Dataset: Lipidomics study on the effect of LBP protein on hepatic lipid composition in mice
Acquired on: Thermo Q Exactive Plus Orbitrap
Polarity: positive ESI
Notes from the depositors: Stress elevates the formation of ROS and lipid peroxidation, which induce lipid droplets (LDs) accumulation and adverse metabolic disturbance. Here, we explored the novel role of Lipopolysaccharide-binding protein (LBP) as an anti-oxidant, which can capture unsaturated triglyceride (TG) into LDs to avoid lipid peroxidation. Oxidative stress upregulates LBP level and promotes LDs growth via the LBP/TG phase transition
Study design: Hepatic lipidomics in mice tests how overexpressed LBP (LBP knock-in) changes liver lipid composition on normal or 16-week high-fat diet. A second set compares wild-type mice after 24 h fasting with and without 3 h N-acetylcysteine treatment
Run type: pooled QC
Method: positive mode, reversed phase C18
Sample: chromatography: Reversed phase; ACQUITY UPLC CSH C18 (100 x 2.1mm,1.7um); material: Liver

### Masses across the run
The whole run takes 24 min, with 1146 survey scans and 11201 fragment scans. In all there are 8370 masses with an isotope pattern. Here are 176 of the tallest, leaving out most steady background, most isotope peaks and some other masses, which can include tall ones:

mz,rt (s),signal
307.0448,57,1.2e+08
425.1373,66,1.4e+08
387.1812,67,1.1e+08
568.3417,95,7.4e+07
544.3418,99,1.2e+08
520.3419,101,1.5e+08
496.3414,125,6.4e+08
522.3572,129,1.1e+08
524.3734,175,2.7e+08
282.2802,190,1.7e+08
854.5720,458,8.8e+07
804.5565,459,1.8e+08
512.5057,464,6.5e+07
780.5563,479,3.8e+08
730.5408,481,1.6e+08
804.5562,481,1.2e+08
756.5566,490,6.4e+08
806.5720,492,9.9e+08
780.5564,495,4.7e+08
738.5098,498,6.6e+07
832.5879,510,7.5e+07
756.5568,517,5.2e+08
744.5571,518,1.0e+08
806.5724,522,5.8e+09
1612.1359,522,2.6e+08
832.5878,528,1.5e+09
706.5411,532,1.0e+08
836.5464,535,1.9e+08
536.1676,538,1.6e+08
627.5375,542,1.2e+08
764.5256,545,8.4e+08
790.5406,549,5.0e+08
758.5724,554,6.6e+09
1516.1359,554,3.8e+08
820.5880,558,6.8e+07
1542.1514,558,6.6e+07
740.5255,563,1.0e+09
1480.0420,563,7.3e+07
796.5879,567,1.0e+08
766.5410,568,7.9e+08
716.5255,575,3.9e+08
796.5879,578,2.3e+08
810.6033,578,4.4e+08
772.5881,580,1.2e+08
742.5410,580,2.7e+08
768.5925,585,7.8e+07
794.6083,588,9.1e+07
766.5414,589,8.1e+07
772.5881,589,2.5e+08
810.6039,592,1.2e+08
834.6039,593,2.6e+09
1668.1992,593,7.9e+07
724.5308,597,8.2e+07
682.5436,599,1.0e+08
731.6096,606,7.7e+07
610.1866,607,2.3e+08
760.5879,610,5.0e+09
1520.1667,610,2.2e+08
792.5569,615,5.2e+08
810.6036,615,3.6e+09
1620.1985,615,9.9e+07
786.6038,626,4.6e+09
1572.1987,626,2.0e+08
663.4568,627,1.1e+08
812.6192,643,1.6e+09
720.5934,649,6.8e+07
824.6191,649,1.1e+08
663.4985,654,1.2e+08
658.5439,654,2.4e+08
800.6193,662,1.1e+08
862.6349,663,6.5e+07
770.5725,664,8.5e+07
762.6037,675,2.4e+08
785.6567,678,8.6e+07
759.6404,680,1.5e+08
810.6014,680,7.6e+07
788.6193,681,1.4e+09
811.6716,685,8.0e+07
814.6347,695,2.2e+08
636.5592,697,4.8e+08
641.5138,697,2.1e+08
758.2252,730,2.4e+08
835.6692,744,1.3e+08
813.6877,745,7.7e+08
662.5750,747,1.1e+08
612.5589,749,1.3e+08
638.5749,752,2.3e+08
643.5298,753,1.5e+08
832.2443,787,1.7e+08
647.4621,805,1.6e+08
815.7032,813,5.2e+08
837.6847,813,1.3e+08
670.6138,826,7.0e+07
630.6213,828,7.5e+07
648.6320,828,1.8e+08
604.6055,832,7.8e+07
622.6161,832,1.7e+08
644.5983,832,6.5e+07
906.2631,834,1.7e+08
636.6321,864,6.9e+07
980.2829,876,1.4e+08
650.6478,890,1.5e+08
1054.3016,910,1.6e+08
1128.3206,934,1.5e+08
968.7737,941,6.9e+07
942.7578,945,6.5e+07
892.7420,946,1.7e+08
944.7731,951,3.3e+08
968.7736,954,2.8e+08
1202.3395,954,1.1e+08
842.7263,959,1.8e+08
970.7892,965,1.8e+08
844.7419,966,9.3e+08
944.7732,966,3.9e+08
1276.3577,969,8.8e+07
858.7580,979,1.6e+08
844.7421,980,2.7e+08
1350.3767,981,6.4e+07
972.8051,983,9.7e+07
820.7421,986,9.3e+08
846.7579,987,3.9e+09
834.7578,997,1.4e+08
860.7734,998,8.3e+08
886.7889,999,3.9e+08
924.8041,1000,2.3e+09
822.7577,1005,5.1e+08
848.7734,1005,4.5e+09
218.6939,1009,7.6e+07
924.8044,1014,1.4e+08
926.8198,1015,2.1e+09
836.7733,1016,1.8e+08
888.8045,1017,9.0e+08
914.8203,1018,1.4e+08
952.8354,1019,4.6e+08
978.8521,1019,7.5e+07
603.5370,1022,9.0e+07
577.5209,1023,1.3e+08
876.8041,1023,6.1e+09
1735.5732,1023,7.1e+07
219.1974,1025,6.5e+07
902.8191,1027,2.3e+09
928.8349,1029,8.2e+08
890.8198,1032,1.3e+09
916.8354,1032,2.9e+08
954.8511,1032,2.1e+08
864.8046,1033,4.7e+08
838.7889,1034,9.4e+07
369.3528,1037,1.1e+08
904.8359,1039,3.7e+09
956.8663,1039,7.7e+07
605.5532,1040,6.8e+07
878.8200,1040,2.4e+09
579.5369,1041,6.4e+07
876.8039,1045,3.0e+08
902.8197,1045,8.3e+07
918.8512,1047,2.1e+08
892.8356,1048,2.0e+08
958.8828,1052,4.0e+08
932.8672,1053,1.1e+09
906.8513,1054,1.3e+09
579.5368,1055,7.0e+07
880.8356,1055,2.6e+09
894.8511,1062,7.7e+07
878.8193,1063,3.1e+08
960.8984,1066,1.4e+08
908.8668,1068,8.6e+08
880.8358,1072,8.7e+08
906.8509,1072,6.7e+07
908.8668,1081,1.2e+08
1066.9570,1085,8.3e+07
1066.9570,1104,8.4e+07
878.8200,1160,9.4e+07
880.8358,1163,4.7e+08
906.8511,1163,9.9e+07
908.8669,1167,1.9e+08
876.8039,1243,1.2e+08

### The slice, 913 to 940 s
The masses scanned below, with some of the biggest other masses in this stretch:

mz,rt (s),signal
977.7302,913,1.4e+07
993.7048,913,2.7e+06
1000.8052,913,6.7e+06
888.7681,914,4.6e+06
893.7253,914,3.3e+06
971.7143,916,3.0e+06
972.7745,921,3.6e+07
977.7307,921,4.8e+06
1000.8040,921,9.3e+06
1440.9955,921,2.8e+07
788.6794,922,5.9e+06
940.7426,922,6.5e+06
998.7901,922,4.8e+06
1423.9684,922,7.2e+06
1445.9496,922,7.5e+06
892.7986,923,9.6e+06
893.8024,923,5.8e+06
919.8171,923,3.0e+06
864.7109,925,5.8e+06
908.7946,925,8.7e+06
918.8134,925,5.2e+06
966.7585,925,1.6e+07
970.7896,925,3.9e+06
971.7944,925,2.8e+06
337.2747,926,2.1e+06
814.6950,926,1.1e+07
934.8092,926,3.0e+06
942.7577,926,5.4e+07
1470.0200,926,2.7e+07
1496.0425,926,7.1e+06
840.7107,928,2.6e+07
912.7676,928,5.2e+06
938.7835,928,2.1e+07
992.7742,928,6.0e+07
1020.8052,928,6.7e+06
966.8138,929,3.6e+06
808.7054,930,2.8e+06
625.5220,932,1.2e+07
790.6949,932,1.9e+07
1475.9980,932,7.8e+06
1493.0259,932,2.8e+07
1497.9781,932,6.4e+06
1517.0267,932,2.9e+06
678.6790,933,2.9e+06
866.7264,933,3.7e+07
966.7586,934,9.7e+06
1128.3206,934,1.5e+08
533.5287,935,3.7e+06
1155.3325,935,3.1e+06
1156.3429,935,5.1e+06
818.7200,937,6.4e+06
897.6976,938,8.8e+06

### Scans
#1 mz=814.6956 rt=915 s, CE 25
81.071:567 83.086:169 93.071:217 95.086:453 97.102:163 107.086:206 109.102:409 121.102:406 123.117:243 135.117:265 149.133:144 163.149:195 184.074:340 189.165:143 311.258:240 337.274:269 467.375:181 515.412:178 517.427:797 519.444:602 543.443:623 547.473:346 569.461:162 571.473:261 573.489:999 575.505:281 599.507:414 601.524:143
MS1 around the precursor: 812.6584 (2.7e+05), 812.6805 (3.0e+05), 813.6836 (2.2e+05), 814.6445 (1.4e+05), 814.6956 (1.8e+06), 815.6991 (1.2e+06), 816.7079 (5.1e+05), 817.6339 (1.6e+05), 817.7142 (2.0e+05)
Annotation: Level 3: TG 48:5 | C51H88O6 | [M+NH4]+.
Peaks: m/z 81.071 C6H9+; m/z 83.086 C6H11+; m/z 93.071 C7H9+; m/z 95.086 C7H11+; m/z 97.102 C7H13+; m/z 107.086 C8H11+; m/z 109.102 C8H13+; m/z 121.102 C9H13+; m/z 123.117 C9H15+; m/z 135.117 C10H15+; m/z 149.133 C11H17+; m/z 163.149 C12H19+; m/z 189.165 C14H21+; m/z 467.375 C28H51O5+; m/z 515.412 C33H55O4+; m/z 519.444 C33H59O4+; m/z 543.443 C35H59O4+; m/z 569.461 C37H61O4+; m/z 599.507 C39H67O4+; m/z 601.524 C39H69O4+

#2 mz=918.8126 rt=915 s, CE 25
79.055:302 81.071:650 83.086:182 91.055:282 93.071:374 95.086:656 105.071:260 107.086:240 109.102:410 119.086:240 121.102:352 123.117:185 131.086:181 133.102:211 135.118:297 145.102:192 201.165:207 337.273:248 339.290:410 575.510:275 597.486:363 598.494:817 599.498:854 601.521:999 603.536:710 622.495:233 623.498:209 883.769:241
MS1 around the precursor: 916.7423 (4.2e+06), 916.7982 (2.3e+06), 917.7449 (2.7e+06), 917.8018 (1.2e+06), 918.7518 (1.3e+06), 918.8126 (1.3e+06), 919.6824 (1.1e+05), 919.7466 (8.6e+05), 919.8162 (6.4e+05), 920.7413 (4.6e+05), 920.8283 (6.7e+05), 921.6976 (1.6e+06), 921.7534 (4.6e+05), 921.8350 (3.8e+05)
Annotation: Small ions: 145.102 C11H13+, 135.118 C10H15+, 133.102 C10H13+, 131.086 C10H11+, 123.117 C9H15+, 121.102 C9H13+, 119.086 C9H11+, 109.102 C8H13+, 107.086 C8H11+, 105.071 C8H9+, 95.086 C7H11+, 93.071 C7H9+, 91.055 C7H7+, 83.086 C6H11+, 81.071 C6H9+, 79.055 C6H7+. Commonly read as 91.055 (benzyl or tropylium), though other structures fit.

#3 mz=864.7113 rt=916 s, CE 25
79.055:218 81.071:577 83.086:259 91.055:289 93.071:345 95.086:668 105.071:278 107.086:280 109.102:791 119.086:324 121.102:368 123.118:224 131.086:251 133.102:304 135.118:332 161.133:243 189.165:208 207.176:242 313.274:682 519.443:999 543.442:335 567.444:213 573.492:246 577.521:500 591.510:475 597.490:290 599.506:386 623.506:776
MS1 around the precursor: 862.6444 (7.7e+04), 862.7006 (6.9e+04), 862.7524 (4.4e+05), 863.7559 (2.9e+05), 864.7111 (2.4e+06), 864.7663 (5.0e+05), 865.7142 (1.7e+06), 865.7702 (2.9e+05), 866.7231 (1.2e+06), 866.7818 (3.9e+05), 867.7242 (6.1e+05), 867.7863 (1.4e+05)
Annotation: Ion formula C55H94NO6+; adduct and structure open. Confidence 0.98. Likely class: Glycerolipids.
Peaks: m/z 79.055 C6H7+; m/z 81.071 C6H9+; m/z 83.086 C6H11+; m/z 91.055 C7H7+; m/z 93.071 C7H9+; m/z 95.086 C7H11+; m/z 105.071 C8H9+; m/z 107.086 C8H11+; m/z 109.102 C8H13+; m/z 119.086 C9H11+; m/z 121.102 C9H13+; m/z 123.118 C9H15+; m/z 131.086 C10H11+; m/z 133.102 C10H13+; m/z 135.118 C10H15+; m/z 161.133 C12H17+; m/z 189.165 C14H21+; m/z 207.176 C14H23O+; m/z 519.443 C33H59O4+; m/z 567.444 C37H59O4+; m/z 573.492 C37H65O4+; m/z 577.521 C37H69O4+; m/z 599.506 C39H67O4+; m/z 623.506 C41H67O4+

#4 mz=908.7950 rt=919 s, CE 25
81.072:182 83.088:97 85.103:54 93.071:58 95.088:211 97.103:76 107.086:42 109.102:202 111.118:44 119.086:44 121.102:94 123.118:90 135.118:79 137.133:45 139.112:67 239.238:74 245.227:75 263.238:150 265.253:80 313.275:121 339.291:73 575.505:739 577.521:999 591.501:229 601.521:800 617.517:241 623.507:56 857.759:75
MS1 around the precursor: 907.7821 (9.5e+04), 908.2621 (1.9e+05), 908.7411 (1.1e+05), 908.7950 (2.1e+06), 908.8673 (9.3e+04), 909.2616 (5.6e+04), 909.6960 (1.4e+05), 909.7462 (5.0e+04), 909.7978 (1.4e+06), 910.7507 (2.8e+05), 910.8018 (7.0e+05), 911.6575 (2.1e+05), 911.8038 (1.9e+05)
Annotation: Ion formula probably C55H106NO8+.
Peaks: m/z 93.071 C7H9+; m/z 107.086 C8H11+; m/z 109.102 C8H13+; m/z 111.118 C8H15+; m/z 119.086 C9H11+; m/z 121.102 C9H13+; m/z 123.118 C9H15+; m/z 135.118 C10H15+; m/z 137.133 C10H17+; m/z 139.112 C9H15O+; m/z 263.238 C18H31O+; m/z 313.275 C19H37O3+; m/z 339.291 C21H39O3+; m/z 575.505 C37H67O4+; m/z 577.521 C37H69O4+; m/z 591.501 C37H67O5+

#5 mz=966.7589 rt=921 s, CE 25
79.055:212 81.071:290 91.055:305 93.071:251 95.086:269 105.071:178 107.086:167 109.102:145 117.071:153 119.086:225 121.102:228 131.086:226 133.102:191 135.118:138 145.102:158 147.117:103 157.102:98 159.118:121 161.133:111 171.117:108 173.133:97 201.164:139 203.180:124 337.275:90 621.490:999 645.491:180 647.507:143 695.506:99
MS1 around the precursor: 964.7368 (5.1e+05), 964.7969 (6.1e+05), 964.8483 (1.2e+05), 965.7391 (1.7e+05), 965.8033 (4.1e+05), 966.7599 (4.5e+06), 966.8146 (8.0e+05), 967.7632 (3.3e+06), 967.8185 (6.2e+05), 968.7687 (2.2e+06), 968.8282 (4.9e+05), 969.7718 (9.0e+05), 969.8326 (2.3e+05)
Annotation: Ion C63H100NO6+, likely [M+NH4]+ of C63H96O6; structure open. Confidence 0.97. Likely class: Glycerolipids.
Peaks: m/z 79.055 C6H7+; m/z 81.071 C6H9+; m/z 91.055 C7H7+; m/z 93.071 C7H9+; m/z 95.086 C7H11+; m/z 105.071 C8H9+; m/z 107.086 C8H11+; m/z 109.102 C8H13+; m/z 117.071 C9H9+; m/z 119.086 C9H11+; m/z 121.102 C9H13+; m/z 131.086 C10H11+; m/z 133.102 C10H13+; m/z 135.118 C10H15+; m/z 145.102 C11H13+; m/z 147.117 C11H15+; m/z 157.102 C12H13+; m/z 159.118 C12H15+; m/z 161.133 C12H17+; m/z 171.117 C13H15+; m/z 173.133 C13H17+; m/z 203.180 C15H23+; m/z 621.490 C41H65O4+; m/z 645.491 C43H65O4+; m/z 647.507 C43H67O4+; m/z 695.506 C47H67O4+

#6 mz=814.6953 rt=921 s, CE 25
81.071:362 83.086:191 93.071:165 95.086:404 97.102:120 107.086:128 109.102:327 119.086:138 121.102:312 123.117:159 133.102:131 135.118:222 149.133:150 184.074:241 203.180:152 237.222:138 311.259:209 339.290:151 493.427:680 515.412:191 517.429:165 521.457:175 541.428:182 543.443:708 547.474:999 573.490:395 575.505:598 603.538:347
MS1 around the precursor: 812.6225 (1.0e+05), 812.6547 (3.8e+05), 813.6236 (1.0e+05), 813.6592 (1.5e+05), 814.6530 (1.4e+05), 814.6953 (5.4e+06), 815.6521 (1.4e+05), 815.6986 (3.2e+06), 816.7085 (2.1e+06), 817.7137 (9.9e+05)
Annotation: [M+NH4]+ of TG 48:5, C51H88O6 (rule-based lipid annotation).
Peaks: m/z 81.071 C6H9+; m/z 83.086 C6H11+; m/z 93.071 C7H9+; m/z 95.086 C7H11+; m/z 97.102 C7H13+; m/z 107.086 C8H11+; m/z 109.102 C8H13+; m/z 119.086 C9H11+; m/z 121.102 C9H13+; m/z 123.117 C9H15+; m/z 133.102 C10H13+; m/z 135.118 C10H15+; m/z 149.133 C11H17+; m/z 203.180 C15H23+; m/z 237.222 C16H29O+; m/z 311.259 C19H35O3+; m/z 493.427 C31H57O4+; m/z 515.412 C33H55O4+; m/z 517.429 C33H57O4+; m/z 541.428 C35H57O4+; m/z 547.474 C35H63O4+; m/z 575.505 C37H67O4+; m/z 603.538 C39H71O4+

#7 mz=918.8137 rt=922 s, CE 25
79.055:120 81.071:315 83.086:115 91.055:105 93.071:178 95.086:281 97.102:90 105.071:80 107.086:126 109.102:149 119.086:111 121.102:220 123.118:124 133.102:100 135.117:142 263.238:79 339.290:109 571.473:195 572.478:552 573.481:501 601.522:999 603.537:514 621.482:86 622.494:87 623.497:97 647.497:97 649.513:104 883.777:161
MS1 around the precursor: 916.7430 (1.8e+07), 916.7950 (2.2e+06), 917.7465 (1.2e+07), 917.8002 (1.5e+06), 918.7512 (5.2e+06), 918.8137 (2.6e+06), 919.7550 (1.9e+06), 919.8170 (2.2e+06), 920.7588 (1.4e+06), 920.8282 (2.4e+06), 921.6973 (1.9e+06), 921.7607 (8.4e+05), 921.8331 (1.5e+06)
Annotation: Small ions: 135.117 C10H15+, 133.102 C10H13+, 123.118 C9H15+, 121.102 C9H13+, 119.086 C9H11+, 109.102 C8H13+, 107.086 C8H11+, 105.071 C8H9+, 97.102 C7H13+, 95.086 C7H11+, 93.071 C7H9+, 91.055 C7H7+, 83.086 C6H11+, 81.071 C6H9+, 79.055 C6H7+. The spectrum may be mixed.

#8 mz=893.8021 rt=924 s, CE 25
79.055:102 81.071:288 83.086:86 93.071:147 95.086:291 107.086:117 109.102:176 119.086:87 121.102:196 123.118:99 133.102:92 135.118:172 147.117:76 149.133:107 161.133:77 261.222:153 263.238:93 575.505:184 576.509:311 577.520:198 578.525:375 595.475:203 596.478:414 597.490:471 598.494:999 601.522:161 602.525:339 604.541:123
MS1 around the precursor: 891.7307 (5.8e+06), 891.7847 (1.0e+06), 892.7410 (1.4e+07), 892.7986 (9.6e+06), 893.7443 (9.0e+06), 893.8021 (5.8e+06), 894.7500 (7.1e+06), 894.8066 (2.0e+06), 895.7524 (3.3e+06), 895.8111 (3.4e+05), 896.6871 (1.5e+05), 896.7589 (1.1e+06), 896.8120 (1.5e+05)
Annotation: Ion formula probably C55H106NO7+. The selected precursor is its M+1 isotope peak. The spectrum may be mixed.

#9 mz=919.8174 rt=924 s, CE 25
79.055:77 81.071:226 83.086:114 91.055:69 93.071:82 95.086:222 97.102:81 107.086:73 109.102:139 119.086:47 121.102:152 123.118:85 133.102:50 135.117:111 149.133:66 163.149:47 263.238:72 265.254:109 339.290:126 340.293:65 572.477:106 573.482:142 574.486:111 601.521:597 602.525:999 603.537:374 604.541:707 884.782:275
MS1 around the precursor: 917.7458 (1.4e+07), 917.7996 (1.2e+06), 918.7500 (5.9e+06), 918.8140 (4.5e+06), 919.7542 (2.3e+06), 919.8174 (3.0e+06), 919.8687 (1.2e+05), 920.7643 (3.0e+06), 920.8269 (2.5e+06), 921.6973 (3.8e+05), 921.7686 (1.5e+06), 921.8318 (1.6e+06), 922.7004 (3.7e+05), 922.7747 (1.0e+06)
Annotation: Ion formula C57H108NO7+; adduct and structure open. The selected precursor is its M+1 isotope peak.

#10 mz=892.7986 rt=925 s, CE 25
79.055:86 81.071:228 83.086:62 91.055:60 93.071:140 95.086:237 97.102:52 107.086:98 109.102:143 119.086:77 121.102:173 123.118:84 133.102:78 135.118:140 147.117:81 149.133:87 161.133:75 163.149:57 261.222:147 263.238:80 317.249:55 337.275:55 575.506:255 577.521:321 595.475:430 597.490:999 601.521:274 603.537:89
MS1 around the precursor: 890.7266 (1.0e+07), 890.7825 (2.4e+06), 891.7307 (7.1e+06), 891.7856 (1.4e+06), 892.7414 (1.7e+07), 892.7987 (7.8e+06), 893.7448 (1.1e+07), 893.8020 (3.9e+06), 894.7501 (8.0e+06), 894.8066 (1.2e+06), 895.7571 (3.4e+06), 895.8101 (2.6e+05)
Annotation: Ion formula probably C55H106NO7+. The spectrum may be mixed.

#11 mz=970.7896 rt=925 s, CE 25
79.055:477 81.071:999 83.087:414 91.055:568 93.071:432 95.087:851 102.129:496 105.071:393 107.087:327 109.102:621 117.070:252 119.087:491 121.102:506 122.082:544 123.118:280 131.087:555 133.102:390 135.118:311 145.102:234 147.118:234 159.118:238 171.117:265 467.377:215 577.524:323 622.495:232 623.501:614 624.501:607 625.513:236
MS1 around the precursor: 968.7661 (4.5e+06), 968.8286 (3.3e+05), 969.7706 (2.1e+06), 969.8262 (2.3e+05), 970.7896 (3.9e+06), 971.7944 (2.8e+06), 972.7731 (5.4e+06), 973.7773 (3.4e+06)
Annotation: Ion formula C63H104NO6+; adduct and structure open. Confidence 0.98. Likely class: Glycerolipids.
Peaks: m/z 79.055 C6H7+; m/z 81.071 C6H9+; m/z 83.087 C6H11+; m/z 91.055 C7H7+; m/z 93.071 C7H9+; m/z 95.087 C7H11+; m/z 105.071 C8H9+; m/z 107.087 C8H11+; m/z 109.102 C8H13+; m/z 117.070 C9H9+; m/z 119.087 C9H11+; m/z 121.102 C9H13+; m/z 123.118 C9H15+; m/z 131.087 C10H11+; m/z 133.102 C10H13+; m/z 135.118 C10H15+; m/z 145.102 C11H13+; m/z 147.118 C11H15+; m/z 159.118 C12H15+; m/z 467.377 C28H51O5+; m/z 577.524 C37H69O4+; m/z 625.513 C40H67NO4+•

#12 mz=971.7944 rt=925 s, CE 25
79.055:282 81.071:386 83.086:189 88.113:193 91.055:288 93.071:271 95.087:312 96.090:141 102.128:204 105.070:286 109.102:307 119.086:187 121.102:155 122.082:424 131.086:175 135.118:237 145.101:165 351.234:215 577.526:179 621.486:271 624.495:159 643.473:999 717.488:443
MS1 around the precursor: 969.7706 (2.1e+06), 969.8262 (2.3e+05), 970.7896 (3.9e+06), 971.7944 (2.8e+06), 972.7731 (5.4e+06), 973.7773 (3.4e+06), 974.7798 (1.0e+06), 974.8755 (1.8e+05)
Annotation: Ion formula C63H104NO6+; adduct and structure open. Confidence 0.97. Likely class: Glycerolipids. The selected precursor is its M+1 isotope peak.

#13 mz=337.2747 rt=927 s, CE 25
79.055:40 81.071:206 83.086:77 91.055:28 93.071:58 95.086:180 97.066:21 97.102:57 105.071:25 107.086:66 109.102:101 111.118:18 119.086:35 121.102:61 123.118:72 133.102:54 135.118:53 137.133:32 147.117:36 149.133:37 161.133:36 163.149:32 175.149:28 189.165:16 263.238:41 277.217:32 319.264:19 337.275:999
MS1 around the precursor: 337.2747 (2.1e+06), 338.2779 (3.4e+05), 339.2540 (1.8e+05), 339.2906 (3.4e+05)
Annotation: Ion formula C21H37O3+; adduct and structure open. Possibly formed in the source. Confidence 1.00.
Peaks: m/z 79.055 C6H7+; m/z 81.071 C6H9+; m/z 83.086 C6H11+; m/z 91.055 C7H7+; m/z 93.071 C7H9+; m/z 95.086 C7H11+; m/z 97.066 C6H9O+; m/z 97.102 C7H13+; m/z 105.071 C8H9+; m/z 107.086 C8H11+; m/z 109.102 C8H13+; m/z 111.118 C8H15+; m/z 119.086 C9H11+; m/z 121.102 C9H13+; m/z 123.118 C9H15+; m/z 133.102 C10H13+; m/z 135.118 C10H15+; m/z 137.133 C10H17+; m/z 147.117 C11H15+; m/z 149.133 C11H17+; m/z 161.133 C12H17+; m/z 163.149 C12H19+; m/z 175.149 C13H19+; m/z 189.165 C14H21+; m/z 337.275 C21H37O3+ precursor

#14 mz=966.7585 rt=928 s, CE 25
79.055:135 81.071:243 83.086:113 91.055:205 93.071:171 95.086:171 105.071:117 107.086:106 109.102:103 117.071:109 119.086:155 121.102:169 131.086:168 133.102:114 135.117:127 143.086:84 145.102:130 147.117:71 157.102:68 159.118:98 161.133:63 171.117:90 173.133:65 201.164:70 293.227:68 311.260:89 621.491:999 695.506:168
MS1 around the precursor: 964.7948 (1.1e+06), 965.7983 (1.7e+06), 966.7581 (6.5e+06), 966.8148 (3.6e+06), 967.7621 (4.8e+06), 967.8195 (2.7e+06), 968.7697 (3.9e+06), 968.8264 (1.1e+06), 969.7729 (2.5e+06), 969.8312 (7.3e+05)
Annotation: [M+NH4]+ of TG 60:13, C63H96O6 (rule-based lipid annotation).
Peaks: m/z 79.055 C6H7+; m/z 81.071 C6H9+; m/z 83.086 C6H11+; m/z 91.055 C7H7+; m/z 93.071 C7H9+; m/z 95.086 C7H11+; m/z 105.071 C8H9+; m/z 107.086 C8H11+; m/z 109.102 C8H13+; m/z 117.071 C9H9+; m/z 119.086 C9H11+; m/z 121.102 C9H13+; m/z 131.086 C10H11+; m/z 133.102 C10H13+; m/z 135.117 C10H15+; m/z 143.086 C11H11+; m/z 145.102 C11H13+; m/z 147.117 C11H15+; m/z 157.102 C12H13+; m/z 159.118 C12H15+; m/z 161.133 C12H17+; m/z 171.117 C13H15+; m/z 173.133 C13H17+; m/z 311.260 C19H35O3+; m/z 621.491 C41H65O4+

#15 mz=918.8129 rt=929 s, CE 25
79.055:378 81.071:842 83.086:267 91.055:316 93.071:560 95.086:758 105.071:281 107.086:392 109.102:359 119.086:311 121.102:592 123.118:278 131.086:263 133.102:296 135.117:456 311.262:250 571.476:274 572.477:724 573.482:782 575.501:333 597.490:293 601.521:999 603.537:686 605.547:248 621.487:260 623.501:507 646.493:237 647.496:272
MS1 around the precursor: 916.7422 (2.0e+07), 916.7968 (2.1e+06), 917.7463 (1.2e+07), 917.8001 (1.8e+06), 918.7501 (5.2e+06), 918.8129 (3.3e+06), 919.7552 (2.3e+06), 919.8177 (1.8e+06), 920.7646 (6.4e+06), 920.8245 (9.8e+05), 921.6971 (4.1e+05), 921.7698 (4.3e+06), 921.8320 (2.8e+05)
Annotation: Ion formula C57H108NO7+; adduct and structure open. This scan alone may not settle the call. Confidence 0.93. The spectrum may be mixed.
Peaks: m/z 79.055 C6H7+; m/z 81.071 C6H9+; m/z 83.086 C6H11+; m/z 91.055 C7H7+; m/z 93.071 C7H9+; m/z 95.086 C7H11+; m/z 105.071 C8H9+; m/z 107.086 C8H11+; m/z 109.102 C8H13+; m/z 119.086 C9H11+; m/z 121.102 C9H13+; m/z 123.118 C9H15+; m/z 131.086 C10H11+; m/z 133.102 C10H13+; m/z 135.117 C10H15+; m/z 311.262 C19H35O3+; m/z 573.482 C36H63NO4+•; m/z 603.537 C39H71O4+

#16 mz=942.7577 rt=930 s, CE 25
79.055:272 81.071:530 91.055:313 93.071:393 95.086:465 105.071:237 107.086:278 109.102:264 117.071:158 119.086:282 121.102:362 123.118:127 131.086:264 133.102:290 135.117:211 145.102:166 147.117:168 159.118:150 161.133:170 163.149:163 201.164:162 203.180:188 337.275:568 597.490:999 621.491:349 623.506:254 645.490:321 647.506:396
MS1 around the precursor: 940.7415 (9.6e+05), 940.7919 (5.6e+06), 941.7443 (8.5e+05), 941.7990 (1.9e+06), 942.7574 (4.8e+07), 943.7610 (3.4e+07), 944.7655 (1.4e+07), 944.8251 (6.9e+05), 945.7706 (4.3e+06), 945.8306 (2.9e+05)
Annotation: Lipid: TG 58:11 (C61H96O6, [M+NH4]+).
Peaks: m/z 79.055 C6H7+; m/z 81.071 C6H9+; m/z 91.055 C7H7+; m/z 93.071 C7H9+; m/z 95.086 C7H11+; m/z 105.071 C8H9+; m/z 107.086 C8H11+; m/z 109.102 C8H13+; m/z 117.071 C9H9+; m/z 119.086 C9H11+; m/z 121.102 C9H13+; m/z 123.118 C9H15+; m/z 131.086 C10H11+; m/z 133.102 C10H13+; m/z 135.117 C10H15+; m/z 145.102 C11H13+; m/z 147.117 C11H15+; m/z 159.118 C12H15+; m/z 161.133 C12H17+; m/z 163.149 C12H19+; m/z 201.164 C15H21+; m/z 203.180 C15H23+; m/z 597.490 C39H65O4+; m/z 621.491 C41H65O4+; m/z 623.506 C41H67O4+; m/z 645.490 C43H65O4+; m/z 647.506 C43H67O4+

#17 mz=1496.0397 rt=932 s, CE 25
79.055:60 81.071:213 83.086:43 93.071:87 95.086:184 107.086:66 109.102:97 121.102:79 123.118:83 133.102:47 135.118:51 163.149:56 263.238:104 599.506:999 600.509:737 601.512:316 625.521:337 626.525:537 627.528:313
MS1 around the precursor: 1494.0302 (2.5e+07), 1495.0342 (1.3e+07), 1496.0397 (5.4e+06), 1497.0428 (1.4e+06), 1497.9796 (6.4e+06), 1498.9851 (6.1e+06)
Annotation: Ion formula probably C83H150NO17P2+. The selected precursor is its M+1 isotope peak.

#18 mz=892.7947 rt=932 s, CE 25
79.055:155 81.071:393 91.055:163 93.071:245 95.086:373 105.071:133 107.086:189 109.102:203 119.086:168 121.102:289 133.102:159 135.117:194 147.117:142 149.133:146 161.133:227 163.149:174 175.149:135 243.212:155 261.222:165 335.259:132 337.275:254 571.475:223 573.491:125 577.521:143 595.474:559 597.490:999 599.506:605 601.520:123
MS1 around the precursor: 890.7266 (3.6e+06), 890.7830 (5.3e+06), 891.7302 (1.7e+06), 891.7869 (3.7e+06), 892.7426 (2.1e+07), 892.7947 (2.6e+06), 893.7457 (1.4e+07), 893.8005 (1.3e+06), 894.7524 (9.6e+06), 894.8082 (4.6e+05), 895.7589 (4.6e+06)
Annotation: Ion formula probably C55H104NO7+. The selected precursor is its M+2 isotope peak. Confidence 0.69. The spectrum may be mixed.

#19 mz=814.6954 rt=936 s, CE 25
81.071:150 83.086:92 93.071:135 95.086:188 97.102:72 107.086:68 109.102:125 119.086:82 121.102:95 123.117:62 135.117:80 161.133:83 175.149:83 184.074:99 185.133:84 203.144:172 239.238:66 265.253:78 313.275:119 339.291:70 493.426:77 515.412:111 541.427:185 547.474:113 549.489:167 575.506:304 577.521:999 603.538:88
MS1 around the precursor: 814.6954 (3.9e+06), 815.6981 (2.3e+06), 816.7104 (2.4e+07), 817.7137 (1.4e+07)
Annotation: Ion C51H92NO6+, likely [M+NH4]+ of C51H88O6; structure open. Confidence 0.86. Likely class: Glycerolipids.
Peaks: m/z 81.071 C6H9+; m/z 83.086 C6H11+; m/z 93.071 C7H9+; m/z 95.086 C7H11+; m/z 97.102 C7H13+; m/z 107.086 C8H11+; m/z 109.102 C8H13+; m/z 119.086 C9H11+; m/z 121.102 C9H13+; m/z 123.117 C9H15+; m/z 135.117 C10H15+; m/z 161.133 C12H17+; m/z 175.149 C13H19+; m/z 185.133 C14H17+; m/z 203.144 C14H19O+; m/z 239.238 C16H31O+; m/z 339.291 C21H39O3+; m/z 515.412 C33H55O4+; m/z 541.427 C35H57O4+; m/z 575.506 C37H67O4+; m/z 577.521 C37H69O4+; m/z 603.538 C39H71O4+

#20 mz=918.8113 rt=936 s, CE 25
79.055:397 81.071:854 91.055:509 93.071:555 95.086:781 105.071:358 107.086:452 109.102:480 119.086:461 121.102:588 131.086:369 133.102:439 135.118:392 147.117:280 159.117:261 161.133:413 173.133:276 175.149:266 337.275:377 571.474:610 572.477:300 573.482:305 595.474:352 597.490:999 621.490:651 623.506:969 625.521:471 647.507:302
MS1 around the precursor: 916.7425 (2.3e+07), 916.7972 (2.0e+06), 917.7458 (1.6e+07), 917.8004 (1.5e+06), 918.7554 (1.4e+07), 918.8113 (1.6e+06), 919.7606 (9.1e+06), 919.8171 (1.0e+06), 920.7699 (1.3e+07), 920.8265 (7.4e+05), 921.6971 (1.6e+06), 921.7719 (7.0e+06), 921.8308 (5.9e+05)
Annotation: Ion formula C57H108NO7+; adduct and structure open. Confidence 0.93. Likely class: Glycerolipids. This scan alone may not settle the call. The spectrum may be mixed.
Peaks: m/z 79.055 C6H7+; m/z 81.071 C6H9+; m/z 91.055 C7H7+; m/z 93.071 C7H9+; m/z 95.086 C7H11+; m/z 105.071 C8H9+; m/z 107.086 C8H11+; m/z 109.102 C8H13+; m/z 119.086 C9H11+; m/z 121.102 C9H13+; m/z 131.086 C10H11+; m/z 133.102 C10H13+; m/z 135.118 C10H15+; m/z 147.117 C11H15+; m/z 159.117 C12H15+; m/z 161.133 C12H17+; m/z 173.133 C13H17+; m/z 175.149 C13H19+; m/z 337.275 C21H37O3+

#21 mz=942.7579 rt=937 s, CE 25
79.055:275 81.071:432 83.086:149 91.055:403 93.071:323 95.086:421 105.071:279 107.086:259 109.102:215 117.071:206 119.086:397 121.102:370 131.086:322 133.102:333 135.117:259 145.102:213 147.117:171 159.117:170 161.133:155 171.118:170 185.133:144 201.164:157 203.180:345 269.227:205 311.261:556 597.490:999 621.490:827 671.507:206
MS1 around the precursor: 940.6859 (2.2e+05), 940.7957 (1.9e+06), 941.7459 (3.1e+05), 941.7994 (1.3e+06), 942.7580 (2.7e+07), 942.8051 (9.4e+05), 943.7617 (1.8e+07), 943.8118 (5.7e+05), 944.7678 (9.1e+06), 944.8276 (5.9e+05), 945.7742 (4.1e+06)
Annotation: [M+NH4]+ of TG 58:11, C61H96O6 (rule-based lipid annotation).
Peaks: m/z 79.055 C6H7+; m/z 81.071 C6H9+; m/z 83.086 C6H11+; m/z 91.055 C7H7+; m/z 93.071 C7H9+; m/z 95.086 C7H11+; m/z 105.071 C8H9+; m/z 107.086 C8H11+; m/z 109.102 C8H13+; m/z 117.071 C9H9+; m/z 119.086 C9H11+; m/z 121.102 C9H13+; m/z 131.086 C10H11+; m/z 133.102 C10H13+; m/z 135.117 C10H15+; m/z 145.102 C11H13+; m/z 147.117 C11H15+; m/z 159.117 C12H15+; m/z 161.133 C12H17+; m/z 171.118 C13H15+; m/z 185.133 C14H17+; m/z 203.180 C15H23+; m/z 311.261 C19H35O3+; m/z 597.490 C39H65O4+; m/z 621.490 C41H65O4+; m/z 671.507 C45H67O4+

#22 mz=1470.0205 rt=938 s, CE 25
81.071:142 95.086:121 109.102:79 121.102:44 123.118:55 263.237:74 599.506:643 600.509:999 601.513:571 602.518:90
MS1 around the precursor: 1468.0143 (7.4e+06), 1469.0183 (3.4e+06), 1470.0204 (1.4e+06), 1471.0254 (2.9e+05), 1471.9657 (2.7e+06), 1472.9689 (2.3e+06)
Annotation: Small ions: 123.118 C9H15+, 109.102 C8H13+, 95.086 C7H11+, 81.071 C6H9+.

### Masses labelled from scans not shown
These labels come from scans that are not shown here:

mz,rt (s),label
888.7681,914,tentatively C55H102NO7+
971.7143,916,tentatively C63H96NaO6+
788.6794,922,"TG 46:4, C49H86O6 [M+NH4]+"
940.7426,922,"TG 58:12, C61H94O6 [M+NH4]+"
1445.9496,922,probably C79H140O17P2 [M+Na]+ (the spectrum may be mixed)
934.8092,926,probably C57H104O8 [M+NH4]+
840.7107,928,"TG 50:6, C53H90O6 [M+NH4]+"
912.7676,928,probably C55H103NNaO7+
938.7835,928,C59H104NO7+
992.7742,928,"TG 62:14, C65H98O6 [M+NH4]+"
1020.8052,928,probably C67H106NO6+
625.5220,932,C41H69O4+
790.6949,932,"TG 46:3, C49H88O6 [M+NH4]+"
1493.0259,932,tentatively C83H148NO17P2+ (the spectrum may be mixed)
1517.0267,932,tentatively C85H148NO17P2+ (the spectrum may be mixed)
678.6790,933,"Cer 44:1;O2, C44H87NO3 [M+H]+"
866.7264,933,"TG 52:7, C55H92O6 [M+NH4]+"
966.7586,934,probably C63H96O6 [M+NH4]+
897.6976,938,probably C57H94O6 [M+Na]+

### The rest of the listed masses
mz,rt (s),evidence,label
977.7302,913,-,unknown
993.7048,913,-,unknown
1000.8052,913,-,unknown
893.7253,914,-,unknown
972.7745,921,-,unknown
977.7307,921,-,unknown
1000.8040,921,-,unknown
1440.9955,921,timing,probably [M+NH4]+ of the molecule that gives 1445.9496 (C79H140O17P2)
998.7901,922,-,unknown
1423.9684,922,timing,probably [M+H]+ of the molecule that gives 1445.9496 (C79H140O17P2)
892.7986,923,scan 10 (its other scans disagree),tentatively C55H106NO7+ (the spectrum may be mixed)
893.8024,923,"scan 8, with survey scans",probably an isotope peak of 892.7986
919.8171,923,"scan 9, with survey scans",probably an isotope peak of 918.8134
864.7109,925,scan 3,C55H94NO6+
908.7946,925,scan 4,tentatively C55H106NO8+
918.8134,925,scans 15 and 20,probably C57H108NO7+ (the spectrum may be mixed)
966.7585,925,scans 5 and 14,"TG 60:13, C63H96O6 [M+NH4]+"
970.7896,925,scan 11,C63H104NO6+
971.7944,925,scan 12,perhaps an isotope peak of C63H104NO6+
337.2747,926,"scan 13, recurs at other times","C21H37O3+ (perhaps background, or a peak's tail)"
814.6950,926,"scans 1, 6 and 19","TG 48:5, C51H88O6 [M+NH4]+"
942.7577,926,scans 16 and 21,"TG 58:11, C61H96O6 [M+NH4]+"
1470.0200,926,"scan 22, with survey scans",probably an isotope peak of 1467.0098
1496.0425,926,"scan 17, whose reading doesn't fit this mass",unknown
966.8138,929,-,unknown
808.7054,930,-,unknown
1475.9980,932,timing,probably [M+H]+ of the molecule that gives 1493.0259 (tentatively C83H144O17P2)
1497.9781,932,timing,probably [M+Na]+ of the molecule that gives 1493.0259 (tentatively C83H144O17P2)
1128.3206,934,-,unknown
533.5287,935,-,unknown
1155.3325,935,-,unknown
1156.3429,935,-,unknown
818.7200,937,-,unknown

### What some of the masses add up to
- At 922 s, 3 masses probably come from one molecule, C79H140O17P2: 1445.9496 [M+Na]+, 1423.9684 [M+H]+ and 1440.9955 [M+NH4]+.
- At 932 s, 3 masses probably come from one molecule, C83H144O17P2: 1493.0259 [M+NH4]+, 1475.9980 [M+H]+ and 1497.9781 [M+Na]+.